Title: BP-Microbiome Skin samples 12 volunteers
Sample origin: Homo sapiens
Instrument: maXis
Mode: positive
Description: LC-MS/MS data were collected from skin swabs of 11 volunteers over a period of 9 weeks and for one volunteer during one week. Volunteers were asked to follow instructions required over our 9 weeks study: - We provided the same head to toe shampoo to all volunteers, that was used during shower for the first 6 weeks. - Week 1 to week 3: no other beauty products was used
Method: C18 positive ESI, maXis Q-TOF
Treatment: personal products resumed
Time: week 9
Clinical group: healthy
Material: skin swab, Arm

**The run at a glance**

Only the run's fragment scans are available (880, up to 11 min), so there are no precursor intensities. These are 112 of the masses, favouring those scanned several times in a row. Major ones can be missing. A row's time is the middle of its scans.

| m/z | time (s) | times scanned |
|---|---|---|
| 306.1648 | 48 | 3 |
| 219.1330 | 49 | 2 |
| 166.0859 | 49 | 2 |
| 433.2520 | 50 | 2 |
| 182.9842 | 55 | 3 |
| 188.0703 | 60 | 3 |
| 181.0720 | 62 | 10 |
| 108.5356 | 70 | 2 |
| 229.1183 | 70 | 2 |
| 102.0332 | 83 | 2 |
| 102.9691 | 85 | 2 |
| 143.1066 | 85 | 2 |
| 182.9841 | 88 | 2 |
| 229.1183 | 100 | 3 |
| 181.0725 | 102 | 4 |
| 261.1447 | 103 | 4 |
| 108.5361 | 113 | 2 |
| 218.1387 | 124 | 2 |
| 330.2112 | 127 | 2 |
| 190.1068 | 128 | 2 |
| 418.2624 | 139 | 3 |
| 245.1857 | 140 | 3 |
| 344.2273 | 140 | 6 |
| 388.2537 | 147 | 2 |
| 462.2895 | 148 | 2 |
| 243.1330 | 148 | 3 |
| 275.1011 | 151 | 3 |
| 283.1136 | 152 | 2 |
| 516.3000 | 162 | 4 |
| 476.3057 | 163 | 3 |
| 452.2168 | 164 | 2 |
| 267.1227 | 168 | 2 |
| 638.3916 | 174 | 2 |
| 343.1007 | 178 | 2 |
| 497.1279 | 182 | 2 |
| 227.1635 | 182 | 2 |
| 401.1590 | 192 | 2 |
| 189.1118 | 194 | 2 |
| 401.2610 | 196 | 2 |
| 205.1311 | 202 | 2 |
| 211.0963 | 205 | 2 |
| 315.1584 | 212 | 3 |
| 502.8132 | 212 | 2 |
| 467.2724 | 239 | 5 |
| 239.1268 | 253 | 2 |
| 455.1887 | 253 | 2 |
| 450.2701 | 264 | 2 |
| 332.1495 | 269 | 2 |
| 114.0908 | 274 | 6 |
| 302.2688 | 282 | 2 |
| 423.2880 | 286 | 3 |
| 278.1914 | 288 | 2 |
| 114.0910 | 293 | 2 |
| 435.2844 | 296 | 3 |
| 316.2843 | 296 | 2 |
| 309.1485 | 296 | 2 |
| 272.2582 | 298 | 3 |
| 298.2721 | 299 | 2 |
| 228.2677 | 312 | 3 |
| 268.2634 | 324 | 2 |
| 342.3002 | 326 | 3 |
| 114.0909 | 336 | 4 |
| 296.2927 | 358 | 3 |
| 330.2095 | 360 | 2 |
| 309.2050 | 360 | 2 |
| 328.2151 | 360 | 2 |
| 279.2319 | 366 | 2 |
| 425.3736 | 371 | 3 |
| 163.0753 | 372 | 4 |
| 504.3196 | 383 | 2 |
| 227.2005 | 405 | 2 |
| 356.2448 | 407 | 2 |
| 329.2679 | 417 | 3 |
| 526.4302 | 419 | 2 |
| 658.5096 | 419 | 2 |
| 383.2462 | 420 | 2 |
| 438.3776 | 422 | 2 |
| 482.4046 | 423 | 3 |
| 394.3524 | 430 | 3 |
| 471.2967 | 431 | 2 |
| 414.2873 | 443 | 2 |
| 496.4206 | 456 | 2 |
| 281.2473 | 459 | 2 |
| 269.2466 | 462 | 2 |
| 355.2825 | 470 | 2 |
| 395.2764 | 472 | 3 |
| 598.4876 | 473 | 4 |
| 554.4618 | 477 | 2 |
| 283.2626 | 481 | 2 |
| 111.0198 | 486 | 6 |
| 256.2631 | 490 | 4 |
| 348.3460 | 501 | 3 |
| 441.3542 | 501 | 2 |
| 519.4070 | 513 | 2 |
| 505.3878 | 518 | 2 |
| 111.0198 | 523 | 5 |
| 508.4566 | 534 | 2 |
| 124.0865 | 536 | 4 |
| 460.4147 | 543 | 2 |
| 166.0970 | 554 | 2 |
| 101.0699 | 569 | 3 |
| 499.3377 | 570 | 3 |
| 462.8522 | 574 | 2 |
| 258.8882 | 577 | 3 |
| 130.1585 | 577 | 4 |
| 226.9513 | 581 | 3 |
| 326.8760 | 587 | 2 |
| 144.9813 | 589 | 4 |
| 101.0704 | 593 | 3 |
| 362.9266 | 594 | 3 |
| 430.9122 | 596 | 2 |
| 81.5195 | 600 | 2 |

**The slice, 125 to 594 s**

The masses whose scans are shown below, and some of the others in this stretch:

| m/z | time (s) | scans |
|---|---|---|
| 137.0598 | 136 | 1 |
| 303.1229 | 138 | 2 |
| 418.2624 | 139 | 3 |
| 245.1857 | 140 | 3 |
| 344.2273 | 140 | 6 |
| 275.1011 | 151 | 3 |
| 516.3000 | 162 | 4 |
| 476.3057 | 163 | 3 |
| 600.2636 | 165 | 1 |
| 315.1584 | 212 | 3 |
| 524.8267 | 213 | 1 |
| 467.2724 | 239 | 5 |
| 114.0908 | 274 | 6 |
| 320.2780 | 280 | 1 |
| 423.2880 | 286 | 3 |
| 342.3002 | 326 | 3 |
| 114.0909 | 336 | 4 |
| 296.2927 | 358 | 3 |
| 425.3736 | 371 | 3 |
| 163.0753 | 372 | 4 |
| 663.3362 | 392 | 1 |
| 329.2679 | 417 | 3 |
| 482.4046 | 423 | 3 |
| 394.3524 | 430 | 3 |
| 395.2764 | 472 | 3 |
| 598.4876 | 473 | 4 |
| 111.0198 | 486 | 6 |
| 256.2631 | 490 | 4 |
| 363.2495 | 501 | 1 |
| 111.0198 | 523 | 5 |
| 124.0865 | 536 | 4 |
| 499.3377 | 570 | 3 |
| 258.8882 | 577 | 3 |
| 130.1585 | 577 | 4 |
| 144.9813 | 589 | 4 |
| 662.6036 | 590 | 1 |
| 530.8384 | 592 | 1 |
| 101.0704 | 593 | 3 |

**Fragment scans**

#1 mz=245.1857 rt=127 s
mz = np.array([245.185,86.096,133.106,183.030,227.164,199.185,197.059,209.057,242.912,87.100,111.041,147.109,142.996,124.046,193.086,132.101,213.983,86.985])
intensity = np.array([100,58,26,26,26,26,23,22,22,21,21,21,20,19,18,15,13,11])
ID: Tentative composition C12H25N2O3+. Some main peaks are unassigned, so the spectrum may be mixed.

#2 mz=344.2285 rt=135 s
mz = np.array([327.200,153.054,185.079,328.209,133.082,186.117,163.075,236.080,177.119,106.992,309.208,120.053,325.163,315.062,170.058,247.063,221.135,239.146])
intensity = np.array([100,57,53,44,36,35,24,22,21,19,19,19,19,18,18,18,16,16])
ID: Ion formula C14H34NO8+; adduct and structure open. A better scan would help confirm this. Some main peaks are unassigned, so the spectrum may be mixed.

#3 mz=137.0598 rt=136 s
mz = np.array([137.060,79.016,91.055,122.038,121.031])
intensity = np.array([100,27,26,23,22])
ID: Likely formula C8H8O2 ([M+H]+, ion C8H9O2+).
Assigned peaks: 137.060 = C8H9O2+ precursor | 91.055 = C7H7+ (loss of CH2O2) | 79.016 = C5H3O+ (loss of C3H6O)
Candidates for C8H8O2 [M+H]+, with the chance of each: 1,3-dimethoxycyclohexa-1,3-dien-5-yne, COc1c#ccc(OC)c1, p=0.04 | 1-(oxepin-2-yl)ethanone, CC(=O)C1=CC=CC=CO1, p=0.04 | 5-methyl-2H-furo[2,3-c]pyran, CC1=CC2=CCOC2=CO1, p=0.04 | something else, p=0.88

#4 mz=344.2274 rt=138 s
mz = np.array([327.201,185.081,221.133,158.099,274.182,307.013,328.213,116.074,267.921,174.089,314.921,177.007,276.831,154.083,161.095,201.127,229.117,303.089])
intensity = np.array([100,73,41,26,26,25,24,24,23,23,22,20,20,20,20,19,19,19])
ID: Ion formula C14H34NO8+; adduct and structure open. A better scan would help confirm this. Some main peaks are unassigned, so the spectrum may be mixed.

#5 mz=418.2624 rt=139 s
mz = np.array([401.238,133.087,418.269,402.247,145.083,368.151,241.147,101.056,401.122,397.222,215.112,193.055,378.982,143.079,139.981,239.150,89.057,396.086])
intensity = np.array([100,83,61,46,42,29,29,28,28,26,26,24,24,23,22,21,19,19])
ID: Precursor loses NH3 to 401.238. Formula: undetermined. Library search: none.

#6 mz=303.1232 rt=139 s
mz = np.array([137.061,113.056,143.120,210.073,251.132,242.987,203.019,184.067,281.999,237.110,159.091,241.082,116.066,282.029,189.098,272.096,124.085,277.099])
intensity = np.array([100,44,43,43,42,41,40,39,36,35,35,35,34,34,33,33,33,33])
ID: Tentative composition C17H19O5+. A better scan would help confirm this. Some main peaks are unassigned, so the spectrum may be mixed.

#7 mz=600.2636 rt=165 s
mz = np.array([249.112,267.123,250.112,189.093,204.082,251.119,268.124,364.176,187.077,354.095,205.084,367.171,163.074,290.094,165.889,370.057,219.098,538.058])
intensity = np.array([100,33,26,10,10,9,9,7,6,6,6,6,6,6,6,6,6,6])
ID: Likely formula C28H38O13 ([M+NH4]+, ion C28H42NO13+). Likely class: Lignan glycosides.
Assigned peaks: 364.176 = C19H26NO6+ | 290.094 = C22H12N+ | 267.123 = C14H19O5+ | 249.112 = C14H17O4+ | 204.082 = C15H10N+ | 163.074 = C10H11O2+

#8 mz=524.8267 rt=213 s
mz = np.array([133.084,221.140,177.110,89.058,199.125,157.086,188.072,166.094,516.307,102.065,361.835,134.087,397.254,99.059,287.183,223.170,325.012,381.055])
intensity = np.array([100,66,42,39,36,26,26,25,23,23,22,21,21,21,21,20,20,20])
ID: Small ions: 102.065 C3H8N3O+, 89.058 C4H9O2+. Often a marker: 89.058 (polyethylene glycol unit); isomers are possible. Formula: undetermined. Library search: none.

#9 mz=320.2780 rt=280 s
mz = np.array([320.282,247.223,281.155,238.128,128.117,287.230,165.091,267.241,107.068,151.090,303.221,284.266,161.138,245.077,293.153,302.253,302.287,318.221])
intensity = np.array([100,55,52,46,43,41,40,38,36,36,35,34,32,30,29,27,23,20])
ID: Small ions: 161.138 C6H17N4O+, 128.117 C6H14N3+. Formula: undetermined. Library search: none.

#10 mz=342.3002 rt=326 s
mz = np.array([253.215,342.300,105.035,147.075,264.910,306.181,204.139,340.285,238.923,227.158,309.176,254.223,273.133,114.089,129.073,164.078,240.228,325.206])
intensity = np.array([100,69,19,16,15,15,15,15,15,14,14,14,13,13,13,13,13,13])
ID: Tentative composition C20H40NO3+. Some main peaks are unassigned, so the spectrum may be mixed.

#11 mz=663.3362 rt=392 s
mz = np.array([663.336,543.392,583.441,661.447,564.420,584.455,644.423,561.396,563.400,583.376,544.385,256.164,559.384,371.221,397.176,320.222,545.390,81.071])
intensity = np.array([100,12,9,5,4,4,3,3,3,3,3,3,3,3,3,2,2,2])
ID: Small ions: 81.071 C6H9+. Formula: undetermined. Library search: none.

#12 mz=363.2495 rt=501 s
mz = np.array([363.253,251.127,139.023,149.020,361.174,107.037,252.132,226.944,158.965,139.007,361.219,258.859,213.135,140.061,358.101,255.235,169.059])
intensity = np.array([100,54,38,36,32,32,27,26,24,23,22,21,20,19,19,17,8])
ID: Tentative composition C22H35O4+. A better scan would help confirm this. Some main peaks are unassigned, so the spectrum may be mixed.

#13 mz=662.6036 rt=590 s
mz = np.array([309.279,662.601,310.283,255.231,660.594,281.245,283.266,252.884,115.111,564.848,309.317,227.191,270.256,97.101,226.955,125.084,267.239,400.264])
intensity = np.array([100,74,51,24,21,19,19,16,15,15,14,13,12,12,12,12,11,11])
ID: Small ions: 97.101 C7H13+. Formula: undetermined. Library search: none.

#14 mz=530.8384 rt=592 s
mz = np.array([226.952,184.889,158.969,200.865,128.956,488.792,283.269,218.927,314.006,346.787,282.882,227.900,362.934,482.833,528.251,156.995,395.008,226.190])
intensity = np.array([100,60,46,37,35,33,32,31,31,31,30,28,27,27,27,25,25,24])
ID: Precursor loses C3H6 to 488.792, CH4S to 482.833. Formula: undetermined. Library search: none.

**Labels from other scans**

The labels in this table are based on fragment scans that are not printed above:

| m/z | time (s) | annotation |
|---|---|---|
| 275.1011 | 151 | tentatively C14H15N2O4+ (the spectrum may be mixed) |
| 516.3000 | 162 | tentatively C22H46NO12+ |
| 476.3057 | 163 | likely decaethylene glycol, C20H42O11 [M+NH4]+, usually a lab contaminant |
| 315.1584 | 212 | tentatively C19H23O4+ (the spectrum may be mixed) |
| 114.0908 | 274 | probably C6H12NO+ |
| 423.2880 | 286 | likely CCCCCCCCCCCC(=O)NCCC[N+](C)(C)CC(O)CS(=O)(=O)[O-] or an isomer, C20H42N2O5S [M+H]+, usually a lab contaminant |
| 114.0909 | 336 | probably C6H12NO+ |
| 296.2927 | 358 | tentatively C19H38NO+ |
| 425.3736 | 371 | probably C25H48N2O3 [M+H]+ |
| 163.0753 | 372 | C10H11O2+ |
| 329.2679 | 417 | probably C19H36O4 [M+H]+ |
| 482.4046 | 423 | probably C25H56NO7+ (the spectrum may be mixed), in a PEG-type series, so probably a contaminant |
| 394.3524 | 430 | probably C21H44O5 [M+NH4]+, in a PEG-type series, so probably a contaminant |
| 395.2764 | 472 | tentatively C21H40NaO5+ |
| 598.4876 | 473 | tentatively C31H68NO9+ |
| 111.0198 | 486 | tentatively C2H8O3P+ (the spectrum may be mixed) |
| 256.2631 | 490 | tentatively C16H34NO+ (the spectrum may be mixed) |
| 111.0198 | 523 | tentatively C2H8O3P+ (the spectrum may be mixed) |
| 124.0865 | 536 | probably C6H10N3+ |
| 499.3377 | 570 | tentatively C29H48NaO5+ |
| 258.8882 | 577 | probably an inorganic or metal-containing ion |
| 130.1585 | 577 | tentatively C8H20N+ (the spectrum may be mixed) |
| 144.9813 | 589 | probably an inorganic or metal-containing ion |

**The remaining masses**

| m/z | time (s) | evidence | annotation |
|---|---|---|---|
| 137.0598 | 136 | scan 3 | probably C8H8O2 [M+H]+ |
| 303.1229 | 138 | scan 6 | tentatively C17H19O5+ (the spectrum may be mixed) |
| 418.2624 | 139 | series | likely a PEG-type polymer or detergent, in a series 44.026 Da apart in neutral mass |
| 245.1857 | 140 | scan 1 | tentatively C12H25N2O3+ (the spectrum may be mixed) |
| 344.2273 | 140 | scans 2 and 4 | probably C14H34NO8+ (the spectrum may be mixed), in a PEG-type series, so probably a contaminant |
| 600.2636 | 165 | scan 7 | probably C28H38O13 [M+NH4]+ |
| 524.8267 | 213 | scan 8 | unlabelled |
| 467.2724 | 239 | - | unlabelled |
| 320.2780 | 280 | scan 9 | unlabelled |
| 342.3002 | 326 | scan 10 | tentatively C20H40NO3+ (the spectrum may be mixed) |
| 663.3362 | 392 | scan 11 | unlabelled |
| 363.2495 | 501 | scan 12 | tentatively C22H35O4+ (the spectrum may be mixed) |
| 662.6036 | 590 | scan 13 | unlabelled |
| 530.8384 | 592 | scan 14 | unlabelled |
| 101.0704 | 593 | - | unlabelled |